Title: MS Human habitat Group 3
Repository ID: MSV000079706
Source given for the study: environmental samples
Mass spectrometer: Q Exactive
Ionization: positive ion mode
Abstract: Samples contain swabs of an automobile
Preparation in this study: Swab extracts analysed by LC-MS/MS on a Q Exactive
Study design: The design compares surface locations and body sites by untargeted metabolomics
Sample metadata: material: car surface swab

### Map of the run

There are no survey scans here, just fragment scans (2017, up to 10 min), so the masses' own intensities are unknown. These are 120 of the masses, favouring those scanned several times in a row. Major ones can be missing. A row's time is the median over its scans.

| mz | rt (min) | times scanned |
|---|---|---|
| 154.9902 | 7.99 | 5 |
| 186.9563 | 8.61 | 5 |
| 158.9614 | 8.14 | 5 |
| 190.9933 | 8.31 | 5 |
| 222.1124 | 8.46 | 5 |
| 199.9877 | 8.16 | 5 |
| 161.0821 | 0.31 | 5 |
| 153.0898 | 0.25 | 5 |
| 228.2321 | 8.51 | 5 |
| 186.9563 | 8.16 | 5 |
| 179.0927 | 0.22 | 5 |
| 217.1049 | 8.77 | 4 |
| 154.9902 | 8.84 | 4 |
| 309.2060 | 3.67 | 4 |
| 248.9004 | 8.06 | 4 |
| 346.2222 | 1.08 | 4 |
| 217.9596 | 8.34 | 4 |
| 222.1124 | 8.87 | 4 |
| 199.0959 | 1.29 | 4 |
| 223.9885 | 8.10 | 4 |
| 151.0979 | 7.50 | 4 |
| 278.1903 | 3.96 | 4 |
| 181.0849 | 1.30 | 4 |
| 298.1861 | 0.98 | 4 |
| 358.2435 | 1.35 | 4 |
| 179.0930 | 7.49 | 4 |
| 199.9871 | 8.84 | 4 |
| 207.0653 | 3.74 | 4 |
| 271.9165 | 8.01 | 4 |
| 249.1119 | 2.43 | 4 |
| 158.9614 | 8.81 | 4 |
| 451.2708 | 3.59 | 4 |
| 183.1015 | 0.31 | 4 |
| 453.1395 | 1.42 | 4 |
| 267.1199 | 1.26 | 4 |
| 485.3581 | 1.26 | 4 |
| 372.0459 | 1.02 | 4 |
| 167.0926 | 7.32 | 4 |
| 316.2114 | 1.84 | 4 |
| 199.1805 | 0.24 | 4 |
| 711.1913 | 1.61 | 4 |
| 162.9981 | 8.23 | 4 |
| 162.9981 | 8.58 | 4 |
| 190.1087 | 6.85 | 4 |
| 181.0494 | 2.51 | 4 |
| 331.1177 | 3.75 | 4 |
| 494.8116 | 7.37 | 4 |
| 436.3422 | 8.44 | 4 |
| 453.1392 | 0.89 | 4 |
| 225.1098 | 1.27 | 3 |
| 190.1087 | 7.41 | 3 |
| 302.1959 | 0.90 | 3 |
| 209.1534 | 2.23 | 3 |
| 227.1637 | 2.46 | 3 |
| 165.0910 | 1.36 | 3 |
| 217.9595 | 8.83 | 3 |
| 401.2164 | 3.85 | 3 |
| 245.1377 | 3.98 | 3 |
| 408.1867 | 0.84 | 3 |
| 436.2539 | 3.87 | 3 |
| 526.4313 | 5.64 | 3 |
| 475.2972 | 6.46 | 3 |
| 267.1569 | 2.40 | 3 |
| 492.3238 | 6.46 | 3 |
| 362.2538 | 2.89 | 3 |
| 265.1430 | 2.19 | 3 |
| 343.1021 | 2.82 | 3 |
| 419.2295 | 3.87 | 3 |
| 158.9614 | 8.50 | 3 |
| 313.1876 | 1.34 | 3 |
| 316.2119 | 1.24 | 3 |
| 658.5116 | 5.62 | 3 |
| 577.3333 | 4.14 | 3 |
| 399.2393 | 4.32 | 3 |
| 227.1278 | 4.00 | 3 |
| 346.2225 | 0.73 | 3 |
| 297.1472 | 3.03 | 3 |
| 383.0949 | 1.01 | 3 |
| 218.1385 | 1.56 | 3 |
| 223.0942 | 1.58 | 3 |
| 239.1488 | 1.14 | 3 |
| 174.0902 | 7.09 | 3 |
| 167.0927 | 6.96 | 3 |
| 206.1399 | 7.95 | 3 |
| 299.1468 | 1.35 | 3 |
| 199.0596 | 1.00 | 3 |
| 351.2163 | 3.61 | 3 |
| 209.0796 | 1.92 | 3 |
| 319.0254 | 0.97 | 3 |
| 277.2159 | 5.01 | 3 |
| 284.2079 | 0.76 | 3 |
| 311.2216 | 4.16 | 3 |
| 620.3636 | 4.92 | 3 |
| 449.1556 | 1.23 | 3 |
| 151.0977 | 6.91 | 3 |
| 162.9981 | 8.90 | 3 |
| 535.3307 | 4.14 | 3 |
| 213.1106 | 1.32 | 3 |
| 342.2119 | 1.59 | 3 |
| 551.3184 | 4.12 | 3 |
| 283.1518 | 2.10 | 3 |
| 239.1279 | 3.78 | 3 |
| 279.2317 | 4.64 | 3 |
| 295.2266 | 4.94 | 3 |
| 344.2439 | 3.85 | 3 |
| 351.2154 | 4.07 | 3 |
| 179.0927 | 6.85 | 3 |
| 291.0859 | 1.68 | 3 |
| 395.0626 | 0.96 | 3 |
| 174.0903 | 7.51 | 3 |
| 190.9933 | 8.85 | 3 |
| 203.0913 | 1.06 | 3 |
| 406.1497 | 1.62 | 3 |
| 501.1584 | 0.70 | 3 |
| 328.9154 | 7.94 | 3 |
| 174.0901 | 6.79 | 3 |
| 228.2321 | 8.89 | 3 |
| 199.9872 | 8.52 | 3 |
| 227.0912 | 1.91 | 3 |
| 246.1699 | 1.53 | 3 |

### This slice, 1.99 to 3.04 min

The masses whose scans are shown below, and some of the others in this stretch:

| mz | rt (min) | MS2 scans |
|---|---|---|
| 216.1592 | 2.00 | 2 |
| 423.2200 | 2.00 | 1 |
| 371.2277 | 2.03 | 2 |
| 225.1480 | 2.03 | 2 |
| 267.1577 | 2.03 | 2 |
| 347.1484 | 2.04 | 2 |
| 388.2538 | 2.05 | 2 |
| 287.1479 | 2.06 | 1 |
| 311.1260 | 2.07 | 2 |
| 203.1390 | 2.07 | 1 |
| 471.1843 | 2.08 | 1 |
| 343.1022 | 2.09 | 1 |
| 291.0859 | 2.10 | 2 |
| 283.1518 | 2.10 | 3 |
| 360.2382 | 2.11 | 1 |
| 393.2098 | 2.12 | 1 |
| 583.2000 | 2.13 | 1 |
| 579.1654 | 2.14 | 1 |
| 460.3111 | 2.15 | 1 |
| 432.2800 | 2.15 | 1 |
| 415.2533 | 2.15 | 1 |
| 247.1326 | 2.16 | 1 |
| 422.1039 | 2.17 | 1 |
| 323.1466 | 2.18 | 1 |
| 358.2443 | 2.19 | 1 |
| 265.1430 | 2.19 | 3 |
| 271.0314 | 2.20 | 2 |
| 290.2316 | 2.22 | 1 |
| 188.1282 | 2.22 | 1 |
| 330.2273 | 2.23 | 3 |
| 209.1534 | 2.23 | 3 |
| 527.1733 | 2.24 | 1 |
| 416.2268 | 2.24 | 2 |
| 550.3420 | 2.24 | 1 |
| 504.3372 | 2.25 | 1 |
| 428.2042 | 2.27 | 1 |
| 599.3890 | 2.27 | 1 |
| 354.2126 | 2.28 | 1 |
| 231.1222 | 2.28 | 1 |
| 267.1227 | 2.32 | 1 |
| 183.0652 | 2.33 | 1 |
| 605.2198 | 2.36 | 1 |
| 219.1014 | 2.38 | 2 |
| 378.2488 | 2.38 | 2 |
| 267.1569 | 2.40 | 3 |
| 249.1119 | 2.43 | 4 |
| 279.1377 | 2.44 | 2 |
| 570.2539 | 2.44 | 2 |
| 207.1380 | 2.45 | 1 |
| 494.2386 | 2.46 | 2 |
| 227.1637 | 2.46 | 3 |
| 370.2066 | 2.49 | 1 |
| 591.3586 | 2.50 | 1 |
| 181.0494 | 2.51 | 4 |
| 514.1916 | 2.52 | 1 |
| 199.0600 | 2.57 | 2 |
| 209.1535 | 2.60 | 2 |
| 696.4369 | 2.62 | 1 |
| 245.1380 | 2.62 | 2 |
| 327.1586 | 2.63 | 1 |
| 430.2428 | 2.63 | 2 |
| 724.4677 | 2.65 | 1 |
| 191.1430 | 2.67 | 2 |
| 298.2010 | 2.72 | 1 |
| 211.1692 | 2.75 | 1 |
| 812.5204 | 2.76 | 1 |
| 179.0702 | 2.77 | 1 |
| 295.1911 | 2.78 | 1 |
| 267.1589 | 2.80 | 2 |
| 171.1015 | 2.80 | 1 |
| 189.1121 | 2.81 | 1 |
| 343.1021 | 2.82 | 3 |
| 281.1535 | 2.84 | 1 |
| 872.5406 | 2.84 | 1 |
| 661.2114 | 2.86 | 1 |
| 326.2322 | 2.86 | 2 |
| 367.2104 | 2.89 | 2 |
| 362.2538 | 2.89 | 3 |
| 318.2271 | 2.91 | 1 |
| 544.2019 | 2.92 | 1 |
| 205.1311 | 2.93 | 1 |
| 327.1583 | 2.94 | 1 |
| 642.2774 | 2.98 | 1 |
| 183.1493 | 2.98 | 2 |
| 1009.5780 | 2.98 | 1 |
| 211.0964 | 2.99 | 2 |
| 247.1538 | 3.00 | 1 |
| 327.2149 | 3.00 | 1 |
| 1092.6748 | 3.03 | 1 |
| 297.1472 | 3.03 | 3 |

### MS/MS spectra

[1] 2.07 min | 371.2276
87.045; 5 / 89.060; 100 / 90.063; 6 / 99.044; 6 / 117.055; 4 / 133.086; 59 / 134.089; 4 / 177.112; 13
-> Octaethylene glycol, OCCOCCOCCOCCOCCOCCOCCOCCO; C16H34O9, [M+H]+. No standard was run. Confidence 0.91.
Annotated peaks:
- 87.045 C4H7O2+
- 89.060 C4H9O2+ from *CCOCCO
- 99.044 C5H7O2+
- 117.055 C5H9O3+
- 177.112 C8H17O4+ from *CCOCCOCCOCCO
Candidates for C16H34O9 [M+H]+, with the chance of each:
- Octaethylene glycol, OCCOCCOCCOCCOCCOCCOCCOCCO (0.91)
- none of these (0.09)

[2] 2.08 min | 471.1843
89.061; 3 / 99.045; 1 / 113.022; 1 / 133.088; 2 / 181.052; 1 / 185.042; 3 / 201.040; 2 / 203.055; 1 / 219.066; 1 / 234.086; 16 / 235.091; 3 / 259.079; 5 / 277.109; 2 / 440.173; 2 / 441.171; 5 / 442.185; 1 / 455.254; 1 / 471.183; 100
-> C20H32NaO11+; most likely C20H32O11 as [M+Na]+. No structure assigned. A better scan would help confirm this. Confidence 0.87.
Annotated peaks:
- 185.042 C6H10NaO5+
- 201.040 C8H9O6+
- 203.055 C8H11O6+
- 219.066 C12H11O4+
- 234.086 C11H15NaO4+•
- 259.079 C9H16NaO7+
- 471.183 C20H32NaO11+ (precursor)

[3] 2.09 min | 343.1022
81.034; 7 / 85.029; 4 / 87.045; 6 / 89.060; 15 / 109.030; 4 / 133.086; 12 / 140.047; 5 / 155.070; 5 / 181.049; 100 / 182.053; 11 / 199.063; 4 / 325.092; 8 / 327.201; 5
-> Tentatively COc1cc(C(=O)OCC2OC(O)C(O)C(O)C2O)cc(OC)c1O or a related isomer (C15H20O10, [M+H-H2O]+). Confidence 0.51.
Annotated peaks:
- 81.034 C5H5O+
- 85.029 C4H5O2+
- 87.045 C4H7O2+
- 89.060 C4H9O2+
- 155.070 C8H11O3+
- 181.049 C9H9O4+
- 325.092 C15H17O8+ loss of H2O
Candidates for C15H20O10 [M+H-H2O]+, with the chance of each:
- COc1cc(C(=O)OCC2OC(O)C(O)C(O)C2O)cc(OC)c1O (0.38)
- Benzoic acid + 1O, 2MeO, O-Hex, COc1cc(C(=O)OC2OC(CO)C(O)C(O)C2O)cc(OC)c1O (0.09)
- none of these (0.53)

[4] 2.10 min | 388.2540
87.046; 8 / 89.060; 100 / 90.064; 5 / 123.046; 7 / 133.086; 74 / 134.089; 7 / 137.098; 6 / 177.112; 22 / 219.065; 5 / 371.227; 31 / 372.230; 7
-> Appears at about the same time as scan 1, and together they fit one molecule, C16H34O9, as [M+H]+ there and [M+NH4]+ here. Likely Octaethylene glycol, OCCOCCOCCOCCOCCOCCOCCOCCO (C16H34O9, [M+NH4]+). Confidence 0.74. Class: Organooxygen compounds. A better scan would help confirm this.
Annotated peaks:
- 89.060 C4H9O2+ from *CCOCCO
- 177.112 C8H17O4+ from *CCOCCOCCOCCO
- 371.227 C16H35O9+ loss of NH3
Candidates for C16H34O9 [M+NH4]+, with the chance of each:
- Octaethylene glycol, OCCOCCOCCOCCOCCOCCOCCOCCO (0.74)
- none of these (0.26)

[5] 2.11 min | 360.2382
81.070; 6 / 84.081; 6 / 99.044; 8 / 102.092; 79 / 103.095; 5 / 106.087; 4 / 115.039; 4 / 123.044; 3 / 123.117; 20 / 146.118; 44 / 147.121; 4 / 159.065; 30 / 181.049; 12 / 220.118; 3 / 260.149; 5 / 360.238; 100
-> C18H34NO6+; most likely C18H33NO6 as [M+H]+. No structure assigned. A better scan would help confirm this. Confidence 0.85.
Annotated peaks:
- 81.070 C6H9+
- 84.081 C5H10N+
- 99.044 C5H7O2+
- 102.092 C5H12NO+
- 106.087 C4H12NO2+
- 115.039 C5H7O3+
- 123.044 C7H7O2+
- 123.117 C9H15+
- 146.118 C7H16NO2+
- 159.065 C7H11O4+
- 181.049 C9H9O4+
- 220.118 C9H18NO5+
- 260.149 C12H22NO5+
- 360.238 C18H34NO6+ (precursor)

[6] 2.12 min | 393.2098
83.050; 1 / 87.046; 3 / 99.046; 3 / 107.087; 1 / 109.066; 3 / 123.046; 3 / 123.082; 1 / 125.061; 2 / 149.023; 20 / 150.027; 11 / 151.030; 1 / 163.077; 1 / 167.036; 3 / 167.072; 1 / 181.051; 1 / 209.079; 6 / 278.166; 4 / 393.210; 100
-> Tentative composition C16H34NaO9+. Another ion of the same compound would help confirm this.

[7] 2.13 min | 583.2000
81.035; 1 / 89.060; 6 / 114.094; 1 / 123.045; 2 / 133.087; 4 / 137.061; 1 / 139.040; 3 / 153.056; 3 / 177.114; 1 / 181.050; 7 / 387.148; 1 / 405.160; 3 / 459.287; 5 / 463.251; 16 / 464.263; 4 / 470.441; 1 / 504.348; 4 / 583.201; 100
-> By mass alone: 123.045 C7H7O2+, 89.060 C4H9O2+. Commonly read as 89.060 (polyethylene glycol unit), though other structures fit.

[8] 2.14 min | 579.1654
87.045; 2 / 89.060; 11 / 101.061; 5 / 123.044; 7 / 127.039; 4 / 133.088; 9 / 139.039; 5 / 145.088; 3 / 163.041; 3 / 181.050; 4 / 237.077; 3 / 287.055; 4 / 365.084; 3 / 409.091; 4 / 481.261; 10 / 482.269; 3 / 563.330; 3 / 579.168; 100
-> By mass alone: 127.039 C6H7O3+, 123.044 C7H7O2+, 89.060 C4H9O2+. Commonly read as 89.060 (polyethylene glycol unit), though other structures fit.

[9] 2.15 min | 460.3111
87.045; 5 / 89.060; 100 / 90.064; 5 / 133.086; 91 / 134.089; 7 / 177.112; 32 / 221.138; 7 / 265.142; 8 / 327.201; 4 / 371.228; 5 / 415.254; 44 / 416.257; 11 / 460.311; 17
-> Tentatively PEG-10EO, CCOCCOCCOCCOCCOCCOCCOCCOCCOCCO (C20H42O10, [M+NH4]+). Confidence 0.55.
Annotated peaks:
- 87.045 C4H7O2+
- 89.060 C4H9O2+
- 177.112 C8H17O4+
- 221.138 C10H21O5+
- 327.201 C14H31O8+
- 371.228 C16H35O9+ loss of C4H11NO
- 415.254 C18H39O10+ loss of C2H7N
- 460.311 C20H46NO10+ (precursor)
Candidates for C20H42O10 [M+NH4]+, with the chance of each:
- PEG-10EO, CCOCCOCCOCCOCCOCCOCCOCCOCCOCCO (0.55)
- none of these (0.45)

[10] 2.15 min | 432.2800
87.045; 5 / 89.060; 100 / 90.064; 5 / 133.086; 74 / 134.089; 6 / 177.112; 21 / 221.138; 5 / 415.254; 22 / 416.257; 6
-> Likely Nonaethylene glycol, OCCOCCOCCOCCOCCOCCOCCOCCOCCO (C18H38O10, [M+NH4]+). Confidence 0.88. Class: Organooxygen compounds.
Annotated peaks:
- 87.045 C4H7O2+
- 89.060 C4H9O2+ from *CCOCCO
- 177.112 C8H17O4+ from *CCOCCOCCOCCO
- 221.138 C10H21O5+ from *CCOCCOCCOCCOCCO
- 415.254 C18H39O10+ loss of NH3
Candidates for C18H38O10 [M+NH4]+, with the chance of each:
- Nonaethylene glycol, OCCOCCOCCOCCOCCOCCOCCOCCOCCO (0.88)
- none of these (0.12)

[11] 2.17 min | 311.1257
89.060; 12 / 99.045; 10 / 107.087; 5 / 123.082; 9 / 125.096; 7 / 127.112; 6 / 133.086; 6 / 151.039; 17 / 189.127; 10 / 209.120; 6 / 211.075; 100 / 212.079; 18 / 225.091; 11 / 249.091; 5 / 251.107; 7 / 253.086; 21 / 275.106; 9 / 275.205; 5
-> By mass alone: 125.096 C8H13O+, 99.045 C5H7O2+, 89.060 C4H9O2+. Formula candidates: C17H20NaO4+ 0.09.

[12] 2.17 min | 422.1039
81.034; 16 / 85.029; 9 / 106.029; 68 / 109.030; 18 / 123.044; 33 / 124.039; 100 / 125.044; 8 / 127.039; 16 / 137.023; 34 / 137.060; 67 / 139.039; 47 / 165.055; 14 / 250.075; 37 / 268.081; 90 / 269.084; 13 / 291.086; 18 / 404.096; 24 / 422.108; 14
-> Precursor loses H2O to 404.096. By mass alone: 124.039 C6H6NO2+, 123.044 C7H7O2+, 85.029 C4H5O2+, 81.034 C5H5O+.

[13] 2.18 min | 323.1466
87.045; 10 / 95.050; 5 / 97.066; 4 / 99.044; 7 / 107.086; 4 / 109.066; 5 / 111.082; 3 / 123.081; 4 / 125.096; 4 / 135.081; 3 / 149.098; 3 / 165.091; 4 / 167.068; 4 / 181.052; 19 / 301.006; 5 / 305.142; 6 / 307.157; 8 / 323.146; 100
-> Tentative composition C15H24NaO6+. A better scan would help confirm this.

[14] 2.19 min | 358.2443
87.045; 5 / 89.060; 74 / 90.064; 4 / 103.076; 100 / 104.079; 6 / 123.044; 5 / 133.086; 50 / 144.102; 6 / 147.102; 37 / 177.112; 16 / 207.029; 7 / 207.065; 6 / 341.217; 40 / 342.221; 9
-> Likely COCCOCCOCCOCCOCCOCCOCCO (C15H32O8, [M+NH4]+). Confidence 0.75. Class: Organooxygen compounds.
Annotated peaks:
- 87.045 C4H7O2+
- 89.060 C4H9O2+
- 103.076 C5H11O2+ from *CCOCCOC
- 123.044 C7H7O2+
- 147.102 C7H15O3+ from *CCOCCOCCOC
- 177.112 C8H17O4+
- 341.217 C15H33O8+ loss of NH3
Candidates for C15H32O8 [M+NH4]+, with the chance of each:
- COCCOCCOCCOCCOCCOCCOCCO (0.75)
- none of these (0.25)

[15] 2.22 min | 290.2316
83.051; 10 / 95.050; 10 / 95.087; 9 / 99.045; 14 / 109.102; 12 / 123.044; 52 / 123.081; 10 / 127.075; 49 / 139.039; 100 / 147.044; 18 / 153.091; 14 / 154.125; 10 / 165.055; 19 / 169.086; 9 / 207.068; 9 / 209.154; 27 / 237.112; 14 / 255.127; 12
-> Tentative composition C15H32NO4+. A better scan would help confirm this. Confidence 0.80.
Annotated peaks:
- 95.050 C6H7O+
- 99.045 C5H7O2+
- 109.102 C8H13+
- 123.044 C7H7O2+
- 123.081 C8H11O+
- 127.075 C7H11O2+
- 153.091 C9H13O2+
- 209.154 C13H21O2+

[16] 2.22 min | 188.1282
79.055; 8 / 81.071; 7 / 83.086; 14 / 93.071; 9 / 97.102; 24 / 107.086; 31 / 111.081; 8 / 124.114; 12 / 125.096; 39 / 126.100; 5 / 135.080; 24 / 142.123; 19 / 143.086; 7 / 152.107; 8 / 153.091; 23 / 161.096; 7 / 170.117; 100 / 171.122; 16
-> Tentatively 9-amino-9-oxononanoic acid, NC(=O)CCCCCCCC(=O)O (C9H17NO3, [M+H]+). Confidence 0.51. Class: Fatty Acyls.
Annotated peaks:
- 79.055 C6H7+
- 81.071 C6H9+
- 83.086 C6H11+
- 97.102 C7H13+ loss of C2H5NO3
- 107.086 C8H11+
- 111.081 C7H11O+ loss of C2H7NO2
- 125.096 C8H13O+ loss of CH5NO2
- 142.123 C8H16NO+ loss of CH2O2
- 152.107 C9H14NO+ loss of 2 H2O
- 153.091 C9H13O2+ loss of H2O + NH3
- 170.117 C9H16NO2+ loss of H2O
Candidates for C9H17NO3 [M+H]+, with the chance of each:
- 9-amino-9-oxononanoic acid, NC(=O)CCCCCCCC(=O)O (0.51)
- 8-amino-7-oxononanoic acid, CC(N)C(=O)CCCCCC(=O)O (0.07)
- 8-amino-2-methyl-8-oxooctanoic acid, CC(CCCCCC(N)=O)C(=O)O (0.05)
- none of these (0.37)

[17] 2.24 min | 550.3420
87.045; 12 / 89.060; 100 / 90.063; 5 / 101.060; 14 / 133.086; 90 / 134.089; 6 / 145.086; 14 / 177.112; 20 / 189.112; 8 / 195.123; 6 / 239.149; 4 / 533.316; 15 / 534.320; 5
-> Tentatively OCCOCCOCCOCC(COCCOCCO)(COCCOCCO)COCCOCCO or a related isomer (C23H48O13, [M+NH4]+). Confidence 0.51.
Annotated peaks:
- 87.045 C4H7O2+
- 89.060 C4H9O2+
- 101.060 C5H9O2+
- 145.086 C7H13O3+
- 177.112 C8H17O4+
- 189.112 C9H17O4+
- 195.123 C8H19O5+
- 239.149 C10H23O6+
- 533.316 C23H49O13+ loss of NH3

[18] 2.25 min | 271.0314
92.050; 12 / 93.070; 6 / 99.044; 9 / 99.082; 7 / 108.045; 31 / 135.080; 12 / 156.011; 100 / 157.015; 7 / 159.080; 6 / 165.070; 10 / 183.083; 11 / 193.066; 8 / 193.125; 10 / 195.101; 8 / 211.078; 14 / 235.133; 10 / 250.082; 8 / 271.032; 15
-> Tentatively sulfamethizole, Cc1nnc(NS(=O)(=O)c2ccc(N)cc2)s1 (C9H10N4O2S2, [M+H]+). Confidence 0.63. Class: Benzene and substituted derivatives.
Annotated peaks:
- 92.050 C6H6N+
- 93.070 C7H9+
- 99.044 C5H7O2+
- 108.045 C6H6NO+
- 156.011 C6H6NO2S+
- 271.032 C9H11N4O2S2+ (precursor)
Candidates for C9H10N4O2S2 [M+H]+, with the chance of each:
- sulfamethizole, Cc1nnc(NS(=O)(=O)c2ccc(N)cc2)s1 (0.63)
- Cc1nsc(NS(=O)(=O)c2ccc(N)cc2)n1 (0.05)
- none of these (0.32)

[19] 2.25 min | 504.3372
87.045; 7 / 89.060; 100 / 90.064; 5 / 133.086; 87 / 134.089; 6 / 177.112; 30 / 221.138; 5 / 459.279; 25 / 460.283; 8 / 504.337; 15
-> Tentatively CCOCCOCCOCCOCCOCCOCCOCCOCCOCCOCCO (C22H46O11, [M+NH4]+). Confidence 0.64. Class: Organooxygen compounds.
Annotated peaks:
- 87.045 C4H7O2+
- 89.060 C4H9O2+
- 177.112 C8H17O4+
- 221.138 C10H21O5+
- 459.279 C20H43O11+ loss of C2H7N
- 504.337 C22H50NO11+ (precursor)
Candidates for C22H46O11 [M+NH4]+, with the chance of each:
- CCOCCOCCOCCOCCOCCOCCOCCOCCOCCOCCO (0.64)
- OCCOCCOCCOCCOCCCCOCCOCCOCCOCCOCCO (0.03)
- none of these (0.33)

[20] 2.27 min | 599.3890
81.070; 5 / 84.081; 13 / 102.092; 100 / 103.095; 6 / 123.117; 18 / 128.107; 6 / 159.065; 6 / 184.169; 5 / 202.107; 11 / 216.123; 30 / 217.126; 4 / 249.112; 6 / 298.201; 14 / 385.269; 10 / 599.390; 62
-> By mass alone: 123.117 C9H15+, 102.092 C5H12NO+, 84.081 C5H10N+, 81.070 C6H9+. Formula candidates: C31H55N2O9+ 0.38.

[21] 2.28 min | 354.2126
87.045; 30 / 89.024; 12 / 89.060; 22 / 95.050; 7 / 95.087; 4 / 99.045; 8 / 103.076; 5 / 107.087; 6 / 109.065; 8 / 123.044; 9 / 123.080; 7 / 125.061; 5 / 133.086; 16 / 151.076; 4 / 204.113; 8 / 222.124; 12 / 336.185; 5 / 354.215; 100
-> Tentative composition C15H32NO8+. Another ion of the same compound would help confirm this. Confidence 0.89.
Annotated peaks:
- 87.045 C4H7O2+
- 89.024 C3H5O3+
- 89.060 C4H9O2+
- 95.050 C6H7O+
- 95.087 C7H11+
- 99.045 C5H7O2+
- 103.076 C5H11O2+
- 107.087 C8H11+
- 109.065 C7H9O+
- 123.044 C7H7O2+
- 123.080 C8H11O+
- 125.061 C7H9O2+
- 151.076 C9H11O2+
- 354.215 C15H32NO8+ (precursor)

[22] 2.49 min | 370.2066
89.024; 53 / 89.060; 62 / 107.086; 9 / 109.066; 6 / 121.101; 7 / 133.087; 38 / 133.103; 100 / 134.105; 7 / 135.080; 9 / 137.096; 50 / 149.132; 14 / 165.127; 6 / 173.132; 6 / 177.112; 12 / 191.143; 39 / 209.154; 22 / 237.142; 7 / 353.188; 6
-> By mass alone: 149.132 C11H17+, 121.101 C9H13+, 107.086 C8H11+, 89.060 C4H9O2+, 89.024 C3H5O3+. Commonly read as 89.060 (polyethylene glycol unit), though other structures fit.

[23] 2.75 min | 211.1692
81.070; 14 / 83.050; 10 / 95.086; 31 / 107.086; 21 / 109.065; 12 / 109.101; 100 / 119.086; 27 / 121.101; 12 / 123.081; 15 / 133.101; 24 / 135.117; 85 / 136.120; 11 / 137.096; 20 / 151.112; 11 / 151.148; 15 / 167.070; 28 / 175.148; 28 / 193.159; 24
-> Ion formula C13H23O2+; adduct and structure open. Confidence 1.00.
Annotated peaks:
- 81.070 C6H9+
- 83.050 C5H7O+
- 95.086 C7H11+
- 107.086 C8H11+
- 109.065 C7H9O+
- 109.101 C8H13+
- 121.101 C9H13+ loss of C4H10O2
- 123.081 C8H11O+ loss of C5H12O
- 135.117 C10H15+ loss of C3H8O2
- 137.096 C9H13O+ loss of C4H10O
- 151.112 C10H15O+ loss of C3H8O
- 151.148 C11H19+ loss of C2H4O2
- 175.148 C13H19+ loss of 2 H2O
- 193.159 C13H21O+ loss of H2O

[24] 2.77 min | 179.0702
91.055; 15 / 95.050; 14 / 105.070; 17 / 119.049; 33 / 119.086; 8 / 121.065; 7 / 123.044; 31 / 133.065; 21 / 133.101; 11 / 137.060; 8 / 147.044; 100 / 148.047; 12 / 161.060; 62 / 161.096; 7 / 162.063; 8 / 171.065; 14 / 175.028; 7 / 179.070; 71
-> Formula C10H10O3, ion [M+H]+. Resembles Coniferyl aldehyde (c1(O)ccc(C=CC=O)cc1OC) but not peak for peak; possibly an isomer.
Annotated peaks:
- 91.055 C7H7+ loss of C3H4O3
- 95.050 C6H7O+ loss of C4H4O2
- 105.070 C8H9+ loss of C2H2O3
- 119.049 C8H7O+ loss of C2H4O2
- 121.065 C8H9O+ loss of C2H2O2
- 123.044 C7H7O2+ loss of C3H4O
- 133.065 C9H9O+ loss of CH2O2
- 137.060 C8H9O2+ loss of C2H2O
- 147.044 C9H7O2+ loss of CH4O
- 161.060 C10H9O2+ loss of H2O
- 179.070 C10H11O3+ (precursor)

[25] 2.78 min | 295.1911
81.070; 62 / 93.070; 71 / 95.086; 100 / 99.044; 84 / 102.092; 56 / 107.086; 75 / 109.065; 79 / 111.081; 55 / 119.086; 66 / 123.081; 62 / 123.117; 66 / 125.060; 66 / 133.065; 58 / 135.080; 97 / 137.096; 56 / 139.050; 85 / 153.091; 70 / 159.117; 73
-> C17H27O4+; most likely C17H26O4 as [M+H]+. No structure assigned. Confidence 0.94.
Annotated peaks:
- 81.070 C6H9+
- 93.070 C7H9+
- 95.086 C7H11+
- 99.044 C5H7O2+
- 107.086 C8H11+
- 109.065 C7H9O+
- 111.081 C7H11O+
- 119.086 C9H11+
- 123.081 C8H11O+
- 123.117 C9H15+
- 125.060 C7H9O2+
- 133.065 C9H9O+
- 137.096 C9H13O+
- 153.091 C9H13O2+
- 159.117 C12H15+

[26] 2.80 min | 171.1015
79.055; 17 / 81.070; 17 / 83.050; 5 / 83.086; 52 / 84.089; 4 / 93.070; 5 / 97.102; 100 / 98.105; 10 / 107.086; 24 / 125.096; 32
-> Ion formula C9H15O3+; adduct and structure open. Confidence 1.00.
Annotated peaks:
- 79.055 C6H7+ loss of C3H8O3
- 81.070 C6H9+ loss of C3H6O3
- 83.050 C5H7O+ loss of C4H8O2
- 83.086 C6H11+ loss of C3H4O3
- 93.070 C7H9+ loss of C2H6O3
- 97.102 C7H13+ loss of C2H2O3
- 107.086 C8H11+ loss of CH2O2 + H2O
- 125.096 C8H13O+ loss of CH2O2

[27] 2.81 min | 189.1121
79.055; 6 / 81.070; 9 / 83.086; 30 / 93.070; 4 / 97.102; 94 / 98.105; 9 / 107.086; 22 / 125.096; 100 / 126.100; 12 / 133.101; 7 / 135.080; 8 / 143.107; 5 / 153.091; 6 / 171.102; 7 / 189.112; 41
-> [M+H]+ of Azelaic acid (C9H16O4); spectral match. O=C(O)CCCCCCCC(=O)O In shorthand, FA 9:1;O2. Compound class: Fatty Acyls.
Annotated peaks:
- 79.055 C6H7+
- 81.070 C6H9+
- 83.086 C6H11+
- 93.070 C7H9+
- 97.102 C7H13+ loss of C2H4O4
- 107.086 C8H11+
- 125.096 C8H13O+ loss of CH2O2 + H2O
- 143.107 C8H15O2+ loss of CH2O2
- 153.091 C9H13O2+ loss of 2 H2O
- 171.102 C9H15O3+ loss of H2O
- 189.112 C9H17O4+ (precursor)

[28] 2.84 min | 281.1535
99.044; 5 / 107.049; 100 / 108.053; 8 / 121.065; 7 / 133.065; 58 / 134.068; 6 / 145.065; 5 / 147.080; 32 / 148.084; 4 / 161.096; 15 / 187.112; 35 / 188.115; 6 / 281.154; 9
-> Ion formula C19H21O2+; adduct and structure open. Confidence 0.98.
Annotated peaks:
- 99.044 C5H7O2+
- 107.049 C7H7O+
- 121.065 C8H9O+
- 133.065 C9H9O+
- 145.065 C10H9O+
- 147.080 C10H11O+
- 161.096 C11H13O+
- 187.112 C13H15O+ loss of C6H6O
- 281.154 C19H21O2+ (precursor)

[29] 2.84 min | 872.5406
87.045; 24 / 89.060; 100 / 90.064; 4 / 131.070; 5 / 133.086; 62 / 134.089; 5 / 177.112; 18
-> Likely OCCOCCOCCOCCOCCOCCOCCOCCOCCOCCOCCOCCOCCOCCOCCOCCOCCOCCOCCO (C38H78O20, [M+NH4]+). Confidence 0.73. Class: Organooxygen compounds.
Annotated peaks:
- 87.045 C4H7O2+
- 89.060 C4H9O2+ from *CCOCCO
- 131.070 C6H11O3+
- 177.112 C8H17O4+ from *CCOCCOCCOCCO
Candidates for C38H78O20 [M+NH4]+, with the chance of each:
- OCCOCCOCCOCCOCCOCCOCCOCCOCCOCCOCCOCCOCCOCCOCCOCCOCCOCCOCCO (0.73)
- none of these (0.27)

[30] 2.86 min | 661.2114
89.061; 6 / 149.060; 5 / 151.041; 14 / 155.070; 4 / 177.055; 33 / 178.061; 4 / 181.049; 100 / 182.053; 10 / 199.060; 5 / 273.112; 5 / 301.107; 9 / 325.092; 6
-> Ion formula C32H37O15+; adduct and structure open. Confidence 0.98.
Annotated peaks:
- 149.060 C9H9O2+
- 155.070 C8H11O3+
- 177.055 C10H9O3+
- 181.049 C9H9O4+
- 199.060 C9H11O5+
- 273.112 C16H17O4+
- 301.107 C17H17O5+
- 325.092 C15H17O8+

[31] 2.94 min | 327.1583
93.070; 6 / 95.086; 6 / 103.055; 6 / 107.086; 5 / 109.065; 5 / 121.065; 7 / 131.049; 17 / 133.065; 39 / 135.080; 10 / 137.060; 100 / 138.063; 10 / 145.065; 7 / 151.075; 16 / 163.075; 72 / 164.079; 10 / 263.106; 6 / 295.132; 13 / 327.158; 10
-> Ion formula C20H23O4+; adduct and structure open. Confidence 1.00.
Annotated peaks:
- 93.070 C7H9+
- 95.086 C7H11+
- 103.055 C8H7+
- 107.086 C8H11+
- 109.065 C7H9O+
- 121.065 C8H9O+
- 131.049 C9H7O+
- 133.065 C9H9O+
- 137.060 C8H9O2+
- 145.065 C10H9O+
- 151.075 C9H11O2+
- 163.075 C10H11O2+
- 263.106 C18H15O2+
- 295.132 C19H19O3+ loss of CH4O
- 327.158 C20H23O4+ (precursor)

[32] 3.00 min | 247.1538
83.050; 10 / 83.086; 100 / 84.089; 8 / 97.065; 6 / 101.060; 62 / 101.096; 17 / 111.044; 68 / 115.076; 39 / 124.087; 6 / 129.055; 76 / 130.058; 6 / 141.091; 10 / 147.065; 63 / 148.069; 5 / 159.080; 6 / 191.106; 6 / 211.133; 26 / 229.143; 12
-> C12H23O5+; most likely C12H22O5 as [M+H]+. No structure assigned. Confidence 0.97.
Annotated peaks:
- 83.050 C5H7O+
- 83.086 C6H11+
- 97.065 C6H9O+
- 101.060 C5H9O2+
- 101.096 C6H13O+
- 111.044 C6H7O2+
- 115.076 C6H11O2+
- 129.055 C6H9O3+
- 141.091 C8H13O2+
- 147.065 C6H11O4+
- 159.080 C11H11O+
- 211.133 C12H19O3+ loss of 2 H2O
- 229.143 C12H21O4+ loss of H2O
Candidates for C12H22O5 [M+H]+, with the chance of each:
- 6-(6-hydroxyhexoxy)-6-oxohexanoic acid, O=C(O)CCCCC(=O)OCCCCCCO (in silico) (0.06)
- 6-(3-hydroxyhexoxy)-6-oxohexanoic acid, CCCC(O)CCOC(=O)CCCCC(=O)O (0.06)
- 6-(4-hydroxyhexoxy)-6-oxohexanoic acid, CCC(O)CCCOC(=O)CCCCC(=O)O (0.04)
- 6-(2-hydroxyhexoxy)-6-oxohexanoic acid, CCCCC(O)COC(=O)CCCCC(=O)O (0.04)
- none of these (0.80)

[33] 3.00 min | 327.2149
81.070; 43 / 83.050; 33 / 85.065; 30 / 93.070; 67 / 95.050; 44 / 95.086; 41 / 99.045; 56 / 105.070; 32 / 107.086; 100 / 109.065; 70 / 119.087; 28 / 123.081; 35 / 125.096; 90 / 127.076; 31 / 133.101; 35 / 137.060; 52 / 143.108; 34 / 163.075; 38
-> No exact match. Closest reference: FA 18:3;O2 ([M+H-H2O]+ 293.2111), shifted by +34.0055 (+H2O2). 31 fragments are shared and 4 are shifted. That gives C18H31O5+. Treat the relationship as a lead only.
Annotated peaks:
- 81.070 C6H9+
- 83.050 C5H7O+
- 85.065 C5H9O+
- 93.070 C7H9+
- 95.050 C6H7O+
- 95.086 C7H11+
- 105.070 C8H9+
- 107.086 C8H11+
- 109.065 C7H9O+
- 123.081 C8H11O+
- 125.096 C8H13O+
- 127.076 C7H11O2+

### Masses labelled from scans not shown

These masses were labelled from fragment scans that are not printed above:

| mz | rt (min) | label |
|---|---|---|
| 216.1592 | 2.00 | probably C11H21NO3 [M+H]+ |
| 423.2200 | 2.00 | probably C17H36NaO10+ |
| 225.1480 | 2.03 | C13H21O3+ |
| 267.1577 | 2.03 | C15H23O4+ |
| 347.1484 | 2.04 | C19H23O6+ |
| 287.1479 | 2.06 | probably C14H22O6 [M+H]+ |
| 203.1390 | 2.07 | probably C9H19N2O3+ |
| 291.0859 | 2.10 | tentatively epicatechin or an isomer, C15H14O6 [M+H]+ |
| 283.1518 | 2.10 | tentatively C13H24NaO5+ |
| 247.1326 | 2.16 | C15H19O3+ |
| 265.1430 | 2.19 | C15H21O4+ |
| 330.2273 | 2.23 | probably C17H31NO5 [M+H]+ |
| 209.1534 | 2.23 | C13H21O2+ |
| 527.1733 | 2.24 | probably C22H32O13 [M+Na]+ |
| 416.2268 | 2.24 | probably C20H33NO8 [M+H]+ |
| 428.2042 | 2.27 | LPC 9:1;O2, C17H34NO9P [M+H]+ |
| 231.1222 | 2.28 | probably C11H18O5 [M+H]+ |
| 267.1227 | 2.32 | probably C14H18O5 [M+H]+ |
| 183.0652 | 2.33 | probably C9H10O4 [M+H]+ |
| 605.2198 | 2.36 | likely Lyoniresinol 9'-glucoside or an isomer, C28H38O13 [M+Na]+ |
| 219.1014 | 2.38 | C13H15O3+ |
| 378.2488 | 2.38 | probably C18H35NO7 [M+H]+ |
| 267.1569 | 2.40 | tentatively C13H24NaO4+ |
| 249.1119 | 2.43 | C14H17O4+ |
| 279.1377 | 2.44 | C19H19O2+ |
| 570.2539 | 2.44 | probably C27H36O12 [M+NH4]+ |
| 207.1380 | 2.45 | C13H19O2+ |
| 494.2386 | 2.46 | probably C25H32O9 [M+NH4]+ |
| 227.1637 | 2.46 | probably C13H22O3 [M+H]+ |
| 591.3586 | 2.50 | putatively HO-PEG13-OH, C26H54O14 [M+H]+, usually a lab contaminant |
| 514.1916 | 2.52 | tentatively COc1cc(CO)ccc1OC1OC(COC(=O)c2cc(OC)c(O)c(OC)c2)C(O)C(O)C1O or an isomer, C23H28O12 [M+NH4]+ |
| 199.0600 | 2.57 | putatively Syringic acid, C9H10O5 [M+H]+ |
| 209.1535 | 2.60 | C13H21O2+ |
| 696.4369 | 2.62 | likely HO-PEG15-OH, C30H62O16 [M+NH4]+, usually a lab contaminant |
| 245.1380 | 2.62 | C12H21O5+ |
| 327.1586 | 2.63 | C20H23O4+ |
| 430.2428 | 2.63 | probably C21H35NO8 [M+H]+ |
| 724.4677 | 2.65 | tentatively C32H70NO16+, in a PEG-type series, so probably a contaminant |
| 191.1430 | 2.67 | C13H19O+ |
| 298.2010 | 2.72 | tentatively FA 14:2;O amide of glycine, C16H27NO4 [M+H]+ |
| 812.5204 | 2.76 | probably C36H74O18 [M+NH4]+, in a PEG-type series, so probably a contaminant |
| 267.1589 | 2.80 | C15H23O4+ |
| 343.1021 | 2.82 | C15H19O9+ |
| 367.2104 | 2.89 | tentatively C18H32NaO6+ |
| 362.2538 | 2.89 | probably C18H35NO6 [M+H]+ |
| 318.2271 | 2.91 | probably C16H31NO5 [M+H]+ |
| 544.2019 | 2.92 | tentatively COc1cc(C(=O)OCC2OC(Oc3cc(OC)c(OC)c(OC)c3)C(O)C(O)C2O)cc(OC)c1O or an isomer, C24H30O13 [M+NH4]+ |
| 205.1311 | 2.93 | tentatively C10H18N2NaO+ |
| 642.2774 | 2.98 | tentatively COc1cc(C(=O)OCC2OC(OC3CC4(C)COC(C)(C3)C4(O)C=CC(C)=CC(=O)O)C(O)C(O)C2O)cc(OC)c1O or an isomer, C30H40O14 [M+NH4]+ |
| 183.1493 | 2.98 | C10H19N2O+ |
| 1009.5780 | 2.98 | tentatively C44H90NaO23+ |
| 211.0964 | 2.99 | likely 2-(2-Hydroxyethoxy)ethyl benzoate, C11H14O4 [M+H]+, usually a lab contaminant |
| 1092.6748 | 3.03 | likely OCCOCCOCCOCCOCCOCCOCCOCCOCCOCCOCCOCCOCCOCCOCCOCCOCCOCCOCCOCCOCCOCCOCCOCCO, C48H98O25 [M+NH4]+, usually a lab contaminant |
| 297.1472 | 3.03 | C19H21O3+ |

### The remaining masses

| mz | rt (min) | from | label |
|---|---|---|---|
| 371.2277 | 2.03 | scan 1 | Octaethylene glycol, C16H34O9 [M+H]+, usually a lab contaminant |
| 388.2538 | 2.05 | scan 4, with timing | probably [M+NH4]+ of the molecule that gives 371.2277 (Octaethylene glycol), usually a lab contaminant |
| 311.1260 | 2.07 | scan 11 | unknown |
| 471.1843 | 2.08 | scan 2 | probably C20H32O11 [M+Na]+ |
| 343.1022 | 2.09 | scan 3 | tentatively COc1cc(C(=O)OCC2OC(O)C(O)C(O)C2O)cc(OC)c1O or an isomer, C15H20O10 [M+H-H2O]+ |
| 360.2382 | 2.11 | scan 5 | probably C18H33NO6 [M+H]+ |
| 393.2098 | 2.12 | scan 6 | tentatively C16H34NaO9+ |
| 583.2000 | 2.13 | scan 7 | unknown |
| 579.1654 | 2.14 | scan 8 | unknown |
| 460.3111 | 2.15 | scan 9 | tentatively PEG-10EO, C20H42O10 [M+NH4]+, usually a lab contaminant |
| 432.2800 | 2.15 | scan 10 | likely Nonaethylene glycol, C18H38O10 [M+NH4]+, usually a lab contaminant |
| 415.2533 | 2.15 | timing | probably [M+H]+ of the molecule that gives 432.2800 (likely Nonaethylene glycol), usually a lab contaminant |
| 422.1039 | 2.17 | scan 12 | unknown |
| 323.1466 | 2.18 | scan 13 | tentatively C15H24NaO6+ |
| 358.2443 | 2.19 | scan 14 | likely COCCOCCOCCOCCOCCOCCOCCO, C15H32O8 [M+NH4]+, usually a lab contaminant |
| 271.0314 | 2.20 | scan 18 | tentatively sulfamethizole, C9H10N4O2S2 [M+H]+, often an added standard |
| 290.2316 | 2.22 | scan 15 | tentatively C15H32NO4+ |
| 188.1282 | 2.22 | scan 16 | tentatively 9-amino-9-oxononanoic acid, C9H17NO3 [M+H]+ |
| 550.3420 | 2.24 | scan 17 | tentatively OCCOCCOCCOCC(COCCOCCO)(COCCOCCO)COCCOCCO or an isomer, C23H48O13 [M+NH4]+, usually a lab contaminant |
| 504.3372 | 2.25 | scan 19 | tentatively CCOCCOCCOCCOCCOCCOCCOCCOCCOCCOCCO, C22H46O11 [M+NH4]+, usually a lab contaminant |
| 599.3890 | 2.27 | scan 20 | unknown |
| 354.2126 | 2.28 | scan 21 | tentatively C15H32NO8+ |
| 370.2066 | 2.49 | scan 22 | unknown |
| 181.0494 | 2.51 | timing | probably [M+H-H2O]+ of the molecule that gives 199.0600 (putatively Syringic acid) |
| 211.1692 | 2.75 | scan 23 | C13H23O2+ |
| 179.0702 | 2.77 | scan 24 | tentatively Coniferyl aldehyde or an isomer, C10H10O3 [M+H]+ |
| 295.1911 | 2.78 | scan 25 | probably C17H26O4 [M+H]+ |
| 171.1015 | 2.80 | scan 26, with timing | probably [M+H-H2O]+ of the molecule that gives 189.1121 (putatively Azelaic acid) |
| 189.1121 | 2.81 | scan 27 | putatively Azelaic acid, C9H16O4 [M+H]+ |
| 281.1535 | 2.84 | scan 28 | C19H21O2+ |
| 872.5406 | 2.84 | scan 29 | likely OCCOCCOCCOCCOCCOCCOCCOCCOCCOCCOCCOCCOCCOCCOCCOCCOCCOCCOCCO, C38H78O20 [M+NH4]+, usually a lab contaminant |
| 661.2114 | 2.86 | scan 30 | C32H37O15+ |
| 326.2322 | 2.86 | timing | probably [M+H-2H2O]+ of the molecule that gives 362.2538 (C18H35NO6) |
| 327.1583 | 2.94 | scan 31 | C20H23O4+ |
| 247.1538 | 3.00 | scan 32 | probably C12H22O5 [M+H]+ |
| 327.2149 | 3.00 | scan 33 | C18H31O5+ |

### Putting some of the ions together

- At 2.03 min, 2 masses probably come from one molecule, Octaethylene glycol (C16H34O9), usually a lab contaminant: 371.2277 [M+H]+ and 388.2538 [M+NH4]+.
- At 2.15 min, 2 masses probably come from one molecule, likely Nonaethylene glycol (C18H38O10), usually a lab contaminant: 432.2800 [M+NH4]+ and 415.2533 [M+H]+.
- At 2.57 min, 2 masses probably come from one molecule, putatively Syringic acid (C9H10O5): 199.0600 [M+H]+ and 181.0494 [M+H-H2O]+.
- At 2.81 min, 2 masses probably come from one molecule, putatively Azelaic acid (C9H16O4): 189.1121 [M+H]+ and 171.1015 [M+H-H2O]+.
- At 2.89 min, 2 masses probably come from one molecule, C18H35NO6: 362.2538 [M+H]+ and 326.2322 [M+H-2H2O]+.